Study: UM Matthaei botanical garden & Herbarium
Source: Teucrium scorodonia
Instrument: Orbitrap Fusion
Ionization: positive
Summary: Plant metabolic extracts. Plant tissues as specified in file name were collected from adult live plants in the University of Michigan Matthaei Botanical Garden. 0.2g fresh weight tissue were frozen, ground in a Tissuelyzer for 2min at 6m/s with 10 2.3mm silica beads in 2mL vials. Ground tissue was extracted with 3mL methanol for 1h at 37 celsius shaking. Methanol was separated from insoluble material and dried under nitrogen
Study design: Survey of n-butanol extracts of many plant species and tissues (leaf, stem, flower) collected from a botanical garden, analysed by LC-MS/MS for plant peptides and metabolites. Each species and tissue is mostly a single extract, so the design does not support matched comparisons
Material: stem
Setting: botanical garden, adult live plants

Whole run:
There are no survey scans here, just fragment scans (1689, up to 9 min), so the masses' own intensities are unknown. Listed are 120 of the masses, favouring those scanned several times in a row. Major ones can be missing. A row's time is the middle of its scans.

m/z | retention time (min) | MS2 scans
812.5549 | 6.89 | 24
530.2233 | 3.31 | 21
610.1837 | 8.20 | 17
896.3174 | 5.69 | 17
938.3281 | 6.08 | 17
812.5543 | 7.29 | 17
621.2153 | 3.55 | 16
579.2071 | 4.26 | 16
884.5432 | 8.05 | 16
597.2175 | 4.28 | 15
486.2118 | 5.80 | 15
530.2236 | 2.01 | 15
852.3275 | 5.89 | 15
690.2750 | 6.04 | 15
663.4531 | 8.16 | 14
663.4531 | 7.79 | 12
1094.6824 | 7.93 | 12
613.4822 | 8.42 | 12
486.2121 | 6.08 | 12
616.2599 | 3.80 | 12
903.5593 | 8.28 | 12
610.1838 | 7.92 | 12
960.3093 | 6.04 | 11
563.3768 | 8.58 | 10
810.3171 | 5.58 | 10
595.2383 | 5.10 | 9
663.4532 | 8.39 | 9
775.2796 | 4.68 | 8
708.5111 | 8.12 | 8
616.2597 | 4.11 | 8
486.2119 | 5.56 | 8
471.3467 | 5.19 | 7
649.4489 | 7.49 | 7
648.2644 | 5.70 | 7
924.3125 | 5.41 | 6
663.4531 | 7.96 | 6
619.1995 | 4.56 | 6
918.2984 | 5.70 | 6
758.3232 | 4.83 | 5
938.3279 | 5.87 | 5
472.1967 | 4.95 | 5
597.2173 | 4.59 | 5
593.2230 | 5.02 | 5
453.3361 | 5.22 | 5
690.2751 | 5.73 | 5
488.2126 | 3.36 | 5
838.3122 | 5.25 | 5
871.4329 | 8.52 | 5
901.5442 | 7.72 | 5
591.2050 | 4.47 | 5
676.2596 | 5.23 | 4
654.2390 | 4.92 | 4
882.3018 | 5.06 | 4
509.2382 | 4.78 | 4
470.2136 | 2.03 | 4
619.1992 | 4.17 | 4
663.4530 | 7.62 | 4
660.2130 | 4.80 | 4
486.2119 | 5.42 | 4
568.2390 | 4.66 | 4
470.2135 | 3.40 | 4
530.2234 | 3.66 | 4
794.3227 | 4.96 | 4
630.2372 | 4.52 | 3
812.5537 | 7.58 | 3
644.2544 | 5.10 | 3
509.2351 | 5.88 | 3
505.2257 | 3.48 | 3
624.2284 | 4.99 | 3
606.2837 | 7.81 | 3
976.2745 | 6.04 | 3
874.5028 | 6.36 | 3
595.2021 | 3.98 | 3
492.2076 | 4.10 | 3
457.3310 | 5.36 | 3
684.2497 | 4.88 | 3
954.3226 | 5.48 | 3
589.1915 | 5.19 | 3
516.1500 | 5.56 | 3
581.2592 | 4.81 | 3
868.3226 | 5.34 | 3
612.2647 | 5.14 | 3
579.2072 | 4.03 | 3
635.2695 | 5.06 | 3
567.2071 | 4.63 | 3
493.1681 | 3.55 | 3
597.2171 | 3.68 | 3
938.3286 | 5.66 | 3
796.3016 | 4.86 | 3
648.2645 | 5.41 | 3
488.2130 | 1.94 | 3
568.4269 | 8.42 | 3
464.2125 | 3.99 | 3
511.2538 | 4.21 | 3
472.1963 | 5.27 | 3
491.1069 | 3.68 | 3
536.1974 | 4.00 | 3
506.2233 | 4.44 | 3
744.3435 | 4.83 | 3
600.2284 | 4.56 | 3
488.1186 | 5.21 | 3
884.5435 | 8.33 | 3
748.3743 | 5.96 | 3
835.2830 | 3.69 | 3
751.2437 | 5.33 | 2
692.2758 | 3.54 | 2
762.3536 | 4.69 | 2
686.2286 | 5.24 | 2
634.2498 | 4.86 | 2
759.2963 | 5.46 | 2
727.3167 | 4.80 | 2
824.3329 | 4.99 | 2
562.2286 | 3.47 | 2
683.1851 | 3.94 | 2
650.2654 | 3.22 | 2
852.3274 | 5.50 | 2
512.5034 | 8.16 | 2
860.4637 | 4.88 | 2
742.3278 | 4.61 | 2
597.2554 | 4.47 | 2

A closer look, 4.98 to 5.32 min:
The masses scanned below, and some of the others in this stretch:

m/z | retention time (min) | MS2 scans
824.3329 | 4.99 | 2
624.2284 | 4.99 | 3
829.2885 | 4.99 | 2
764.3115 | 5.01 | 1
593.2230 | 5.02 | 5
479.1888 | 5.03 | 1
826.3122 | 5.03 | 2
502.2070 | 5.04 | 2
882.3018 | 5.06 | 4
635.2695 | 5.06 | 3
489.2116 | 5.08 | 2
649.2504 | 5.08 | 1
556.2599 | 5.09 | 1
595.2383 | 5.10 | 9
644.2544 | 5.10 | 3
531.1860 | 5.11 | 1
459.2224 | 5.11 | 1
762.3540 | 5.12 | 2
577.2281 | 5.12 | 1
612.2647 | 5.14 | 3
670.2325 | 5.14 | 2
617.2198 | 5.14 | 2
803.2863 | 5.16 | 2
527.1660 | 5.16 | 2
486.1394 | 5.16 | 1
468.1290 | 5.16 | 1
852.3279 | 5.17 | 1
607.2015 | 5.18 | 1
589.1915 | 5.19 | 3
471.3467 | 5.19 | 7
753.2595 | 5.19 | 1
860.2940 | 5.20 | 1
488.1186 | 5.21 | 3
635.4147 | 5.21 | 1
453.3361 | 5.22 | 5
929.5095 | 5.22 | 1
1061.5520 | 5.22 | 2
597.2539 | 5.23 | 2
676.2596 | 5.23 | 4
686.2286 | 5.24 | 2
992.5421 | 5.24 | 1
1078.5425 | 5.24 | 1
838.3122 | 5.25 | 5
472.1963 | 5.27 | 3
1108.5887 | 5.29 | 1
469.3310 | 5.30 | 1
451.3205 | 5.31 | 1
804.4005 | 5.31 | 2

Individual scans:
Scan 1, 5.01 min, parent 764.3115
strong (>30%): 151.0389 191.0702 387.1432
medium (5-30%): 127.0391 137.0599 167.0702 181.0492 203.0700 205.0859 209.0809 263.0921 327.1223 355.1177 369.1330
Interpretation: [M+NH4]+ of C37H46O16; a weak lead is COc1cc(C2OC(c3cc(OC)c(OC(CO)C(O)c4ccc(OC5OC(CO)C(O)C(O)C5O)c(OC)c4)c(OC)c3)C3COCC23)ccc1O or something close to it. Likely class: Lignan glycosides.
Peak formulas, by exact mass:
  127.0391 C6H7O3+
  137.0599 C8H9O2+
  151.0389 C8H7O3+
  167.0702 C9H11O3+
  181.0492 C9H9O4+
  191.0702 C11H11O3+
  203.0700 C12H11O3+
  205.0859 C12H13O3+
  209.0809 C11H13O4+
  263.0921 C14H15O5+
  327.1223 C19H19O5+
  355.1177 C20H19O6+
  369.1330 C21H21O6+
  387.1432 C21H23O7+

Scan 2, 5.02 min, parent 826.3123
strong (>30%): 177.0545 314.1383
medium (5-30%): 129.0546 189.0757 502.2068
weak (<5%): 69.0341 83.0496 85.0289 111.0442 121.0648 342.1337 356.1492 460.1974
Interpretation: Likely formula C38H51NO19 ([M+H]+, ion C38H52NO19+). Likely class: Organooxygen compounds.
Peak formulas, by exact mass:
  129.0546 C6H9O3+
  177.0545 C10H9O3+
  189.0757 C8H13O5+
  314.1383 C18H20NO4+
  356.1492 C20H22NO5+
  502.2068 C26H32NO9+

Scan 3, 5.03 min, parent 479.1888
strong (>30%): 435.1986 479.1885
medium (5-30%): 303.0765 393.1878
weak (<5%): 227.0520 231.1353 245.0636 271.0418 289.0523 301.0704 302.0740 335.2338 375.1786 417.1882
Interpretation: Likely formula C22H32O10 ([M+Na]+, ion C22H32NaO10+).
Peak formulas, by exact mass:
  231.1353 C13H20NaO2+
  245.0636 C8H14NaO7+
  271.0418 C9H12NaO8+
  289.0523 C9H14NaO9+ loss of C13H18O
  375.1786 C19H28NaO6+ loss of C3H4O4
  393.1878 C19H30NaO7+ loss of C3H2O3
  417.1882 C21H30NaO7+ loss of CH2O3
  435.1986 C21H32NaO8+ loss of CO2
  479.1885 C22H32NaO10+ precursor
Possible structures for C22H32O10 [M+Na]+ (probability):
  0.16 CC1=CC(=O)CC(C)(C)C1C=CC(C)OC1OC(COC(=O)CC(=O)O)C(O)C(O)C1O (in silico)
  0.84 none of these

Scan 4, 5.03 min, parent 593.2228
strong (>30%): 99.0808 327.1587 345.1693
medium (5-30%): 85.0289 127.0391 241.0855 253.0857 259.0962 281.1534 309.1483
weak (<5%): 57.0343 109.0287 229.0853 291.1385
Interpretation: Ion formula C29H37O13+; adduct and structure open.
Peak formulas, by exact mass:
  57.0343 C3H5O+
  85.0289 C4H5O2+
  99.0808 C6H11O+
  127.0391 C6H7O3+
  229.0853 C14H13O3+
  241.0855 C15H13O3+
  253.0857 C16H13O3+
  259.0962 C15H15O4+
  281.1534 C19H21O2+
  309.1483 C20H21O3+
  327.1587 C20H23O4+
  345.1693 C20H25O5+

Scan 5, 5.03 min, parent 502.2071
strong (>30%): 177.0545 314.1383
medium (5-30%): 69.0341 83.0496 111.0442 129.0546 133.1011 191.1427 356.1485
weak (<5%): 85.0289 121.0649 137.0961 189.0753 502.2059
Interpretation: Formula candidates: C26H32NO9+ 0.88. If C26H32NO9+: fragment formulas: 356.1485 C20H22NO5+, 314.1383 C18H20NO4+, 191.1427 C13H19O+, 189.0753 C8H13O5+, 177.0545 C10H9O3+, 133.1011 C10H13+, 129.0546 C6H9O3+, 121.0649 C8H9O+, 111.0442 C6H7O2+, 83.0496 C5H7O+, 69.0341 C4H5O+.

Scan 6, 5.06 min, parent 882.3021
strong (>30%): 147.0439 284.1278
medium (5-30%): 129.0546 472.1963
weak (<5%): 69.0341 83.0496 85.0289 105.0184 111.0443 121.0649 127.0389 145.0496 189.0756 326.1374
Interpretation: Likely formula C40H51NO21 ([M+H]+, ion C40H52NO21+). Likely class: Organooxygen compounds.
Peak formulas, by exact mass:
  69.0341 C4H5O+
  129.0546 C6H9O3+
  147.0439 C9H7O2+
  189.0756 C8H13O5+
  284.1278 C17H18NO3+
  326.1374 C19H20NO4+
  472.1963 C25H30NO8+

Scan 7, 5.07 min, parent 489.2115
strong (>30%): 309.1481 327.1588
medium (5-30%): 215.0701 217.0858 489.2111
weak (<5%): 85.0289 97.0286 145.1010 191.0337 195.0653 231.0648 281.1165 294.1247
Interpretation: Best ion formula, uncertain: C26H33O9+.
Peak formulas, by exact mass:
  215.0701 C13H11O3+
  217.0858 C13H13O3+
  309.1481 C20H21O3+ loss of C6H12O6
  327.1588 C20H23O4+ loss of C6H10O5
  489.2111 C26H33O9+ precursor

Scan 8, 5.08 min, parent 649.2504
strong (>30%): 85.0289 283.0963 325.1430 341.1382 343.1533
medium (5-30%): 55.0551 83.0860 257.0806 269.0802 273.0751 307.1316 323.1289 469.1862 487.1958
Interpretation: Best ion formula, uncertain: C32H41O14+.
Peak formulas, by exact mass:
  55.0551 C4H7+
  83.0860 C6H11+
  85.0289 C4H5O2+
  257.0806 C15H13O4+
  269.0802 C16H13O4+
  273.0751 C15H13O5+
  283.0963 C17H15O4+
  307.1316 C20H19O3+
  323.1289 C20H19O4+
  325.1430 C20H21O4+
  341.1382 C20H21O5+
  343.1533 C20H23O5+
  469.1862 C26H29O8+ loss of C6H12O6
  487.1958 C26H31O9+ loss of C6H10O5

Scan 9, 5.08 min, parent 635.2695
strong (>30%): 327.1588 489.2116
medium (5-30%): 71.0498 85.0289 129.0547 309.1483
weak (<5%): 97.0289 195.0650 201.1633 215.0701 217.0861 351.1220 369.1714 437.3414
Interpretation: Likely formula C32H42O13 ([M+H]+, ion C32H43O13+).
Peak formulas, by exact mass:
  71.0498 C4H7O+
  85.0289 C4H5O2+
  129.0547 C6H9O3+
  309.1483 C20H21O3+
  327.1588 C20H23O4+
  489.2116 C26H33O9+ loss of C6H10O4

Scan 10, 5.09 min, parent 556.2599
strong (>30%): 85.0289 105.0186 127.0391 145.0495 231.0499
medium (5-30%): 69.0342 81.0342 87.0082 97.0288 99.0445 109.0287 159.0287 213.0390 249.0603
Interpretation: Likely formula C23H38O14 ([M+NH4]+, ion C23H42NO14+).
Peak formulas, by exact mass:
  69.0342 C4H5O+
  81.0342 C5H5O+
  85.0289 C4H5O2+
  87.0082 C3H3O3+
  97.0288 C5H5O2+
  99.0445 C5H7O2+
  105.0186 C3H5O4+
  109.0287 C6H5O2+
  127.0391 C6H7O3+
  145.0495 C6H9O4+
  159.0287 C6H7O5+
  213.0390 C9H9O6+
  231.0499 C9H11O7+
  249.0603 C9H13O8+

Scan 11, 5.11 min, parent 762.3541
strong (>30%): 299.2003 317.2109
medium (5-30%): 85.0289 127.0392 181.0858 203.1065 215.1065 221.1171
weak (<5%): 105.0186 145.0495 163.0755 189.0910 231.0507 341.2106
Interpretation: Likely formula C35H52O17 ([M+NH4]+, ion C35H56NO17+). Likely class: Prenol lipids.
Peak formulas, by exact mass:
  85.0289 C4H5O2+
  127.0392 C6H7O3+
  181.0858 C10H13O3+
  203.1065 C13H15O2+
  215.1065 C14H15O2+
  221.1171 C13H17O3+
  299.2003 C20H27O2+
  317.2109 C20H29O3+
  341.2106 C22H29O3+

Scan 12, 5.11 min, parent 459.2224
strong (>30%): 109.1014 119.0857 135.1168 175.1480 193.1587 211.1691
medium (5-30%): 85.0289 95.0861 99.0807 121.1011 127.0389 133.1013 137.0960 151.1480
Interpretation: [M+H]+ of C22H34O10; a weak lead is CC1=CC(=O)CC(C)(C)C1CCC(C)OC1OC(COC(=O)CC(=O)O)C(O)C(O)C1O or something close to it. Likely class: Fatty Acyls.
Peak formulas, by exact mass:
  85.0289 C4H5O2+
  95.0861 C7H11+
  99.0807 C6H11O+
  109.1014 C8H13+
  119.0857 C9H11+
  121.1011 C9H13+
  127.0389 C6H7O3+
  133.1013 C10H13+
  135.1168 C10H15+
  137.0960 C9H13O+
  151.1480 C11H19+
  175.1480 C13H19+
  193.1587 C13H21O+
  211.1691 C13H23O2+

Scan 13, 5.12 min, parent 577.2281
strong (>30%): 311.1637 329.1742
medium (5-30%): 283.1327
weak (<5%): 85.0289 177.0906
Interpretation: Likely formula C29H36O12 ([M+H]+, ion C29H37O12+).
Peak formulas, by exact mass:
  283.1327 C18H19O3+
  311.1637 C20H23O3+
  329.1742 C20H25O4+

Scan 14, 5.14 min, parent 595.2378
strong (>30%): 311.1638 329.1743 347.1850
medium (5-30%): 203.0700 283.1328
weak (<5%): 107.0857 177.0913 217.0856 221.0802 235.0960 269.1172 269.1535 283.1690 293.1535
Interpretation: Likely formula C29H38O13 ([M+H]+, ion C29H39O13+). Likely class: Prenol lipids.
Peak formulas, by exact mass:
  203.0700 C12H11O3+
  217.0856 C13H13O3+
  235.0960 C13H15O4+
  283.1328 C18H19O3+
  283.1690 C19H23O2+
  311.1638 C20H23O3+
  329.1743 C20H25O4+
  347.1850 C20H27O5+

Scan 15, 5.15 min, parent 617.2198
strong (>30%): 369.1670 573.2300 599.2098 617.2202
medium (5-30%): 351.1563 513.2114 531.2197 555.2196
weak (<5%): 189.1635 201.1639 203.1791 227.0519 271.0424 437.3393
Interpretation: Appears at about the same time as scan 14, and together they fit one molecule, C29H38O13, as [M+H]+ there and [M+Na]+ here. So this ion is probably C29H38NaO13+.
Peak formulas, by exact mass:
  189.1635 C14H21+
  201.1639 C15H21+
  203.1791 C15H23+
  227.0519 C8H12NaO6+
  271.0424 C9H12NaO8+
  351.1563 C20H24NaO4+
  369.1670 C20H26NaO5+
  531.2197 C26H36NaO10+ loss of C3H2O3
  555.2196 C28H36NaO10+ loss of CH2O3
  573.2300 C28H38NaO11+ loss of CO2
  599.2098 C29H36NaO12+ loss of H2O
  617.2202 C29H38NaO13+ precursor

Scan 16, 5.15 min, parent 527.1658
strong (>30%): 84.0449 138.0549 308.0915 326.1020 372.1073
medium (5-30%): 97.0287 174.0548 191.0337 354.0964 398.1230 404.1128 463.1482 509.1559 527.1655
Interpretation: Best ion formula, uncertain: C26H27N2O10+. Another ion of the same compound would help confirm this.
Peak formulas, by exact mass:
  84.0449 C4H6NO+
  97.0287 C5H5O2+
  138.0549 C7H8NO2+
  174.0548 C10H8NO2+
  191.0337 C10H7O4+
  308.0915 C18H14NO4+
  326.1020 C18H16NO5+
  354.0964 C19H16NO6+ loss of C7H11NO4
  372.1073 C19H18NO7+ loss of C7H9NO3
  398.1230 C21H20NO7+ loss of C5H7NO3
  404.1128 C23H18NO6+ loss of C3H9NO4
  509.1559 C26H25N2O9+ loss of H2O
  527.1655 C26H27N2O10+ precursor

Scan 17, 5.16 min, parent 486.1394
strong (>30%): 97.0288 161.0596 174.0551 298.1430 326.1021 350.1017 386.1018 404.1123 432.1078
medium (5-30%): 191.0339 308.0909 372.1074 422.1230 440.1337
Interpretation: Likely formula C24H23NO10 ([M+H]+, ion C24H24NO10+).
Peak formulas, by exact mass:
  97.0288 C5H5O2+
  161.0596 C10H9O2+
  174.0551 C10H8NO2+
  191.0339 C10H7O4+
  298.1430 C18H20NO3+ loss of C6H4O7
  308.0909 C18H14NO4+ loss of C6H10O6
  326.1021 C18H16NO5+ loss of C6H8O5
  350.1017 C20H16NO5+ loss of C4H8O5
  372.1074 C19H18NO7+ loss of C5H6O3
  386.1018 C23H16NO5+
  404.1123 C23H18NO6+
  422.1230 C23H20NO7+ loss of CH2O2 + H2O
  432.1078 C24H18NO7+ loss of 3 H2O
  440.1337 C23H22NO8+ loss of CH2O2

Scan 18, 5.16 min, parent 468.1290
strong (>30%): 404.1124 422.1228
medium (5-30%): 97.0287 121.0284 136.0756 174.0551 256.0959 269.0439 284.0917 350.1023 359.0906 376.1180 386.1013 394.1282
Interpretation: Elutes with scan 17, and together they fit one molecule, C24H23NO10, as [M+H]+ there and [M+H-H2O]+ here. So this ion is probably C24H22NO9+.
Peak formulas, by exact mass:
  97.0287 C5H5O2+
  121.0284 C7H5O2+
  136.0756 C8H10NO+
  174.0551 C10H8NO2+
  256.0959 C15H14NO3+
  269.0439 C15H9O5+ loss of C9H13NO4
  284.0917 C16H14NO4+ loss of C8H8O5
  350.1023 C20H16NO5+ loss of C4H6O4
  359.0906 C22H15O5+ loss of C2H7NO4
  376.1180 C22H18NO5+ loss of C2H4O4
  386.1013 C23H16NO5+
  394.1282 C22H20NO6+ loss of C2H2O3
  404.1124 C23H18NO6+ loss of CH2O2 + H2O
  422.1228 C23H20NO7+ loss of CH2O2

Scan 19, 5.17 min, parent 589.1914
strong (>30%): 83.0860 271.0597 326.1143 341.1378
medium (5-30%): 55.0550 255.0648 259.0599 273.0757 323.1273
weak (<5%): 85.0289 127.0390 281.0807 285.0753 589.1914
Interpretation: Ion formula C29H33O13+; adduct and structure open.
Peak formulas, by exact mass:
  55.0550 C4H7+
  83.0860 C6H11+
  255.0648 C15H11O4+
  259.0599 C14H11O5+
  271.0597 C15H11O5+
  273.0757 C15H13O5+
  323.1273 C20H19O4+
  326.1143 C19H18O5+•
  341.1378 C20H21O5+
  589.1914 C29H33O13+ precursor

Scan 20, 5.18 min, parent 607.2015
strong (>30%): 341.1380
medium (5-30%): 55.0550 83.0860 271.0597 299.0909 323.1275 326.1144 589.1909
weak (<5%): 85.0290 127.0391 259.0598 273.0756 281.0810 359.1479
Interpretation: Likely formula C29H34O14 ([M+H]+, ion C29H35O14+).
Peak formulas, by exact mass:
  55.0550 C4H7+
  83.0860 C6H11+
  259.0598 C14H11O5+
  271.0597 C15H11O5+
  273.0756 C15H13O5+
  299.0909 C17H15O5+
  323.1275 C20H19O4+
  326.1144 C19H18O5+•
  341.1380 C20H21O5+
  589.1909 C29H33O13+ loss of H2O
Possible structures for C29H34O14 [M+H]+ (probability):
  0.12 CC1(C)CCCC2(C)C1=C(O)C(=O)c1c2c(O)c2oc(COC3OC(COC(=O)CC(=O)O)C(O)C(O)C3O)cc2c1O (in silico)
  0.88 none of these

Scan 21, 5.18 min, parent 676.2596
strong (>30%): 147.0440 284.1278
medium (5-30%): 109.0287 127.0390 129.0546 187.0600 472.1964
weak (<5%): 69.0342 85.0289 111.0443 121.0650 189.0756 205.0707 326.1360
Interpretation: Likely formula C33H41NO14 ([M+H]+, ion C33H42NO14+).
Peak formulas, by exact mass:
  69.0342 C4H5O+
  109.0287 C6H5O2+
  127.0390 C6H7O3+
  129.0546 C6H9O3+
  147.0440 C9H7O2+
  187.0600 C8H11O5+
  205.0707 C8H13O6+
  284.1278 C17H18NO3+
  472.1964 C25H30NO8+

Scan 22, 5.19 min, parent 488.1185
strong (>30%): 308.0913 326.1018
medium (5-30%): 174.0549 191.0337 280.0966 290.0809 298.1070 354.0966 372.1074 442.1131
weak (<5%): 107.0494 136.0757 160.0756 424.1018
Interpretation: Likely formula C23H21NO11 ([M+H]+, ion C23H22NO11+). Likely class: Carboxylic acids and derivatives.
Peak formulas, by exact mass:
  174.0549 C10H8NO2+
  191.0337 C10H7O4+
  280.0966 C17H14NO3+
  290.0809 C18H12NO3+ loss of C5H10O8
  298.1070 C17H16NO4+ loss of C6H6O7
  308.0913 C18H14NO4+ loss of C5H8O7
  326.1018 C18H16NO5+ loss of C5H6O6
  354.0966 C19H16NO6+ loss of C4H6O5
  372.1074 C19H18NO7+ loss of C4H4O4
  442.1131 C22H20NO9+ loss of CH2O2

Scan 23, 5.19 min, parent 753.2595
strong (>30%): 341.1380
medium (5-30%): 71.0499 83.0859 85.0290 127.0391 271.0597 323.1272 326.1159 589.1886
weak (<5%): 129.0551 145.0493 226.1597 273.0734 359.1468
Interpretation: Best ion formula, uncertain: C35H45O18+.
Peak formulas, by exact mass:
  71.0499 C4H7O+
  83.0859 C6H11+
  85.0290 C4H5O2+
  127.0391 C6H7O3+
  129.0551 C6H9O3+
  145.0493 C6H9O4+
  271.0597 C15H11O5+
  323.1272 C20H19O4+
  341.1380 C20H21O5+

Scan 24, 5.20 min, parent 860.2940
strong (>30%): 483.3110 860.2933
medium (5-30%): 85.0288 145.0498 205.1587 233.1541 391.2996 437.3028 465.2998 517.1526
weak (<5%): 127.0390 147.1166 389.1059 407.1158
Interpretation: Likely formula C39H51NO19 ([M+Na]+, ion C39H51NNaO19+). Likely class: Organooxygen compounds. Another ion of the same compound would help confirm this.
Peak formulas, by exact mass:
  85.0288 C4H5O2+
  127.0390 C6H7O3+
  145.0498 C6H9O4+
  147.1166 C11H15+
  205.1587 C14H21O+
  233.1541 C15H21O2+
  389.1059 C14H22NaO11+
  391.2996 C28H39O+
  407.1158 C14H24NaO12+
  437.3028 C27H42NaO3+
  517.1526 C20H30NaO14+
  860.2933 C39H51NNaO19+ precursor

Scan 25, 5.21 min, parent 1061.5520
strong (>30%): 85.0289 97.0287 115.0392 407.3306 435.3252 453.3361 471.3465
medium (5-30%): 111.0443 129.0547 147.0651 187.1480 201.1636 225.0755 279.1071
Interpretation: [M+H]+ of C52H84O22; a weak lead is CC1OC(OC2C(OC(=O)C34CCC(C)(C)CC3C3=CCC5C6(C)CC(O)C(OC7OC(CO)C(O)C(O)C7OC7OCC(O)C(O)C7O)C(C)(CO)C6CCC5(C)C3(C)CC4)OCC(O)C2O)C(O)C(O)C1O or something close to it. Likely class: Prenol lipids.
Peak formulas, by exact mass:
  85.0289 C4H5O2+
  97.0287 C5H5O2+
  111.0443 C6H7O2+
  115.0392 C5H7O3+
  129.0547 C6H9O3+
  147.0651 C6H11O4+
  187.1480 C14H19+
  201.1636 C15H21+
  225.0755 C11H13O5+
  279.1071 C11H19O8+
  407.3306 C29H43O+
  435.3252 C30H43O2+
  453.3361 C30H45O3+
  471.3465 C30H47O4+

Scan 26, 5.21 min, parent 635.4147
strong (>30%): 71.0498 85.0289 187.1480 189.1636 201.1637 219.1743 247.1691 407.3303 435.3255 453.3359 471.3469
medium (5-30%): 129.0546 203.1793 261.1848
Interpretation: Likely formula C36H58O9 ([M+H]+, ion C36H59O9+). Likely class: Prenol lipids.
Peak formulas, by exact mass:
  71.0498 C4H7O+
  85.0289 C4H5O2+
  129.0546 C6H9O3+
  187.1480 C14H19+
  189.1636 C14H21+
  201.1637 C15H21+
  203.1793 C15H23+
  219.1743 C15H23O+
  247.1691 C16H23O2+
  261.1848 C17H25O2+
  407.3303 C29H43O+
  453.3359 C30H45O3+ loss of C6H14O6
  471.3469 C30H47O4+ loss of C6H12O5
Possible structures for C36H58O9 [M+H]+ (probability):
  0.11 CC1OC(OC2C(O)CC3(C)C(CCC4(C)C3CC=C3C5CC(C)(C)CCC5(C(=O)O)CCC34C)C2(C)CO)C(O)C(O)C1O (in silico)
  0.89 none of these

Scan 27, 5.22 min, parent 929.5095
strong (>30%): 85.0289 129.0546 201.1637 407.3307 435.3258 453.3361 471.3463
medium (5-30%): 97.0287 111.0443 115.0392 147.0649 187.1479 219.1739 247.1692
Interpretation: [M+H]+ of C47H76O18; a weak lead is CC1OC(OC2C(OC(=O)C34CCC(C)(C)CC3C3=CCC5C6(C)CC(O)C(OC7OCC(O)C(O)C7O)C(C)(CO)C6CCC5(C)C3(C)CC4)OC(CO)C(O)C2O)C(O)C(O)C1O or something close to it. Likely class: Prenol lipids.
Peak formulas, by exact mass:
  85.0289 C4H5O2+
  97.0287 C5H5O2+
  111.0443 C6H7O2+
  115.0392 C5H7O3+
  129.0546 C6H9O3+
  147.0649 C6H11O4+
  187.1479 C14H19+
  201.1637 C15H21+
  219.1739 C15H23O+
  247.1692 C16H23O2+
  407.3307 C29H43O+
  435.3258 C30H43O2+
  453.3361 C30H45O3+
  471.3463 C30H47O4+

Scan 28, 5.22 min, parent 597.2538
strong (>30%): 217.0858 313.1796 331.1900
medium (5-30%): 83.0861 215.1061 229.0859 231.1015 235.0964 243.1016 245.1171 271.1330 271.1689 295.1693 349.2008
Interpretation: Likely formula C29H40O13 ([M+H]+, ion C29H41O13+). Likely class: Prenol lipids.
Peak formulas, by exact mass:
  83.0861 C6H11+
  215.1061 C14H15O2+
  217.0858 C13H13O3+
  229.0859 C14H13O3+
  231.1015 C14H15O3+
  235.0964 C13H15O4+
  243.1016 C15H15O3+
  245.1171 C15H17O3+
  271.1330 C17H19O3+
  271.1689 C18H23O2+
  295.1693 C20H23O2+
  313.1796 C20H25O3+
  331.1900 C20H27O4+
  349.2008 C20H29O5+

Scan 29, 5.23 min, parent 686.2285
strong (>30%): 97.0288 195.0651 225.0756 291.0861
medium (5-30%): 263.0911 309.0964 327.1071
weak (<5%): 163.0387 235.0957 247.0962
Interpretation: Likely formula C30H36O17 ([M+NH4]+, ion C30H40NO17+). Likely class: Tannins.
Peak formulas, by exact mass:
  97.0288 C5H5O2+
  195.0651 C10H11O4+
  225.0756 C11H13O5+
  235.0957 C13H15O4+
  263.0911 C14H15O5+
  291.0861 C15H15O6+
  309.0964 C15H17O7+
  327.1071 C15H19O8+

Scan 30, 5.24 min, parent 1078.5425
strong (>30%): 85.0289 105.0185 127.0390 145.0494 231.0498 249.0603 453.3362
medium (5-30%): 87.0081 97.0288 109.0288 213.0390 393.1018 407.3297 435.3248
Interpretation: Likely formula C51H80O23 ([M+NH4]+, ion C51H84NO23+).
Peak formulas, by exact mass:
  85.0289 C4H5O2+
  87.0081 C3H3O3+
  97.0288 C5H5O2+
  105.0185 C3H5O4+
  109.0288 C6H5O2+
  127.0390 C6H7O3+
  145.0494 C6H9O4+
  213.0390 C9H9O6+
  231.0498 C9H11O7+
  249.0603 C9H13O8+
  393.1018 C15H21O12+
  407.3297 C29H43O+
  435.3248 C30H43O2+
  453.3362 C30H45O3+

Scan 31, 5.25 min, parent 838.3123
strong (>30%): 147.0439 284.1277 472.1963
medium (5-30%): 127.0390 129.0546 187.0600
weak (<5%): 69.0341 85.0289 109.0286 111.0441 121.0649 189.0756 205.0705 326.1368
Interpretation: Elutes with scan 24, and together they fit one molecule, C39H51NO19, as [M+Na]+ there and [M+H]+ here. That would make the ion C39H52NO19+.
Peak formulas, by exact mass:
  127.0390 C6H7O3+
  129.0546 C6H9O3+
  147.0439 C9H7O2+
  187.0600 C8H11O5+
  189.0756 C8H13O5+
  205.0705 C8H13O6+
  284.1277 C17H18NO3+
  472.1963 C25H30NO8+

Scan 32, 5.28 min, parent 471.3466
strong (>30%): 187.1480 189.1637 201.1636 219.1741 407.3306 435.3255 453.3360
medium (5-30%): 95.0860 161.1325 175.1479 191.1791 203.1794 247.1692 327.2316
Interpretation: Ion formula C30H47O4+; adduct and structure open. Likely class: Prenol lipids.
Peak formulas, by exact mass:
  95.0860 C7H11+
  161.1325 C12H17+
  175.1479 C13H19+
  187.1480 C14H19+
  189.1637 C14H21+
  191.1791 C14H23+
  201.1636 C15H21+
  203.1794 C15H23+
  219.1741 C15H23O+
  247.1692 C16H23O2+
  327.2316 C22H31O2+ loss of C8H16O2
  407.3306 C29H43O+ loss of CH2O2 + H2O
  435.3255 C30H43O2+ loss of 2 H2O
  453.3360 C30H45O3+ loss of H2O

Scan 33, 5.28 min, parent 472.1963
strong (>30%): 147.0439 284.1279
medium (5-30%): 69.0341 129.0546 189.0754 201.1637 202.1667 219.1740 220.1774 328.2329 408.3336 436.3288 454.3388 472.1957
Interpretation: Likely formula C25H29NO8 ([M+H]+, ion C25H30NO8+). This scan alone may not settle the call.
Peak formulas, by exact mass:
  69.0341 C4H5O+
  129.0546 C6H9O3+
  147.0439 C9H7O2+
  189.0754 C8H13O5+
  201.1637 C15H21+
  219.1740 C15H23O+
  284.1279 C17H18NO3+ loss of C8H12O5
  472.1957 C25H30NO8+ precursor

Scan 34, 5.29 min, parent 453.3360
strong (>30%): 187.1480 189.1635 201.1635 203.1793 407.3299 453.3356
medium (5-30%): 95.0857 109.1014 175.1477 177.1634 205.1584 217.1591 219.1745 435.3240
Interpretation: Ion formula C30H45O3+; adduct and structure open. Likely class: Prenol lipids.
Peak formulas, by exact mass:
  95.0857 C7H11+
  109.1014 C8H13+
  175.1477 C13H19+
  177.1634 C13H21+
  187.1480 C14H19+
  189.1635 C14H21+
  201.1635 C15H21+
  203.1793 C15H23+
  205.1584 C14H21O+
  217.1591 C15H21O+
  219.1745 C15H23O+
  407.3299 C29H43O+ loss of CH2O2
  435.3240 C30H43O2+ loss of H2O
  453.3356 C30H45O3+ precursor

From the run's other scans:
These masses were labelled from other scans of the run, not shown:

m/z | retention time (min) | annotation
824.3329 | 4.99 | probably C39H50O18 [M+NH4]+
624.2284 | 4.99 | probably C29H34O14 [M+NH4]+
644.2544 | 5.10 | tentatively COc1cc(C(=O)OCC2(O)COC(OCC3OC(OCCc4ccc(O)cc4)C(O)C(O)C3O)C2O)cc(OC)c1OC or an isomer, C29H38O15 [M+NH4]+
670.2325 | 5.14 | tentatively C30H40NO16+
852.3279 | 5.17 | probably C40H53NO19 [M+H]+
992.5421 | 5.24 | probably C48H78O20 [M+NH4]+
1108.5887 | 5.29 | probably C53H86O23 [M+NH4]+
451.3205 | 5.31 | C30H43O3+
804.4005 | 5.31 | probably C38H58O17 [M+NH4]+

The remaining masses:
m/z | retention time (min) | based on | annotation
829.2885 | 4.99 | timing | probably [M+Na]+ of the molecule that gives 824.3329 (C39H50O18)
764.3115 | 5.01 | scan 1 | tentatively COc1cc(C2OC(c3cc(OC)c(OC(CO)C(O)c4ccc(OC5OC(CO)C(O)C(O)C5O)c(OC)c4)c(OC)c3)C3COCC23)ccc1O or an isomer, C37H46O16 [M+NH4]+
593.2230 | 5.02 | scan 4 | C29H37O13+
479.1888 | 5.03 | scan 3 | probably C22H32O10 [M+Na]+
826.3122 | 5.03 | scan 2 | probably C38H51NO19 [M+H]+
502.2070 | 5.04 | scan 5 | unlabelled
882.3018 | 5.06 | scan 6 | probably C40H51NO21 [M+H]+
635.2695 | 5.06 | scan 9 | probably C32H42O13 [M+H]+
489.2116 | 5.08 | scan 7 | tentatively C26H33O9+
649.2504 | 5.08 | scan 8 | tentatively C32H41O14+
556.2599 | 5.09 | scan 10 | probably C23H38O14 [M+NH4]+
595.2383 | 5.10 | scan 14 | probably C29H38O13 [M+H]+
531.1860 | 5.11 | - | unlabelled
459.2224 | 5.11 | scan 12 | tentatively CC1=CC(=O)CC(C)(C)C1CCC(C)OC1OC(COC(=O)CC(=O)O)C(O)C(O)C1O or an isomer, C22H34O10 [M+H]+
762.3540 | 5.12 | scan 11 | probably C35H52O17 [M+NH4]+
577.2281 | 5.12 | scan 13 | probably C29H36O12 [M+H]+
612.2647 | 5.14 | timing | probably [M+NH4]+ of the molecule that gives 595.2383 (C29H38O13)
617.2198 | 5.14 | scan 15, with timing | probably [M+Na]+ of the molecule that gives 595.2383 (C29H38O13)
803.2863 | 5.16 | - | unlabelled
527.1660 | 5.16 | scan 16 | tentatively C26H27N2O10+
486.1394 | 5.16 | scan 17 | probably C24H23NO10 [M+H]+
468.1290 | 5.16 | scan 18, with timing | probably [M+H-H2O]+ of the molecule that gives 486.1394 (C24H23NO10)
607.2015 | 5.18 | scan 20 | probably C29H34O14 [M+H]+
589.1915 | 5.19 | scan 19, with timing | probably [M+H-H2O]+ of the molecule that gives 607.2015 (C29H34O14)
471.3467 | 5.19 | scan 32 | C30H47O4+
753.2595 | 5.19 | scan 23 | tentatively C35H45O18+
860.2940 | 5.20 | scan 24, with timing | probably [M+Na]+ of the molecule that gives 838.3122 (C39H51NO19)
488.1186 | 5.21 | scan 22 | probably C23H21NO11 [M+H]+
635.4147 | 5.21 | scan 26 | probably C36H58O9 [M+H]+
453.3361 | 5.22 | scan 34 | C30H45O3+
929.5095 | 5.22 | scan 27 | tentatively CC1OC(OC2C(OC(=O)C34CCC(C)(C)CC3C3=CCC5C6(C)CC(O)C(OC7OCC(O)C(O)C7O)C(C)(CO)C6CCC5(C)C3(C)CC4)OC(CO)C(O)C2O)C(O)C(O)C1O or an isomer, C47H76O18 [M+H]+
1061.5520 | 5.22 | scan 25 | tentatively CC1OC(OC2C(OC(=O)C34CCC(C)(C)CC3C3=CCC5C6(C)CC(O)C(OC7OC(CO)C(O)C(O)C7OC7OCC(O)C(O)C7O)C(C)(CO)C6CCC5(C)C3(C)CC4)OCC(O)C2O)C(O)C(O)C1O or an isomer, C52H84O22 [M+H]+
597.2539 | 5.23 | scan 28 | probably C29H40O13 [M+H]+
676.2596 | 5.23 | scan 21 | probably C33H41NO14 [M+H]+
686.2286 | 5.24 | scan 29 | probably C30H36O17 [M+NH4]+
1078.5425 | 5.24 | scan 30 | probably C51H80O23 [M+NH4]+
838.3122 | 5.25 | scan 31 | probably C39H51NO19 [M+H]+
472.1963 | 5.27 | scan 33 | probably C25H29NO8 [M+H]+
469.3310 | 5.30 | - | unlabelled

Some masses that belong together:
- At 4.99 min, 2 masses probably come from one molecule, C39H50O18: 824.3329 [M+NH4]+ and 829.2885 [M+Na]+.
- At 5.10 min, 3 masses probably come from one molecule, C29H38O13: 595.2383 [M+H]+, 617.2198 [M+Na]+ and 612.2647 [M+NH4]+.
- At 5.16 min, 2 masses probably come from one molecule, C24H23NO10: 486.1394 [M+H]+ and 468.1290 [M+H-H2O]+.
- At 5.18 min, 2 masses probably come from one molecule, C29H34O14: 607.2015 [M+H]+ and 589.1915 [M+H-H2O]+.
- At 5.25 min, 2 masses probably come from one molecule, C39H51NO19: 838.3122 [M+H]+ and 860.2940 [M+Na]+.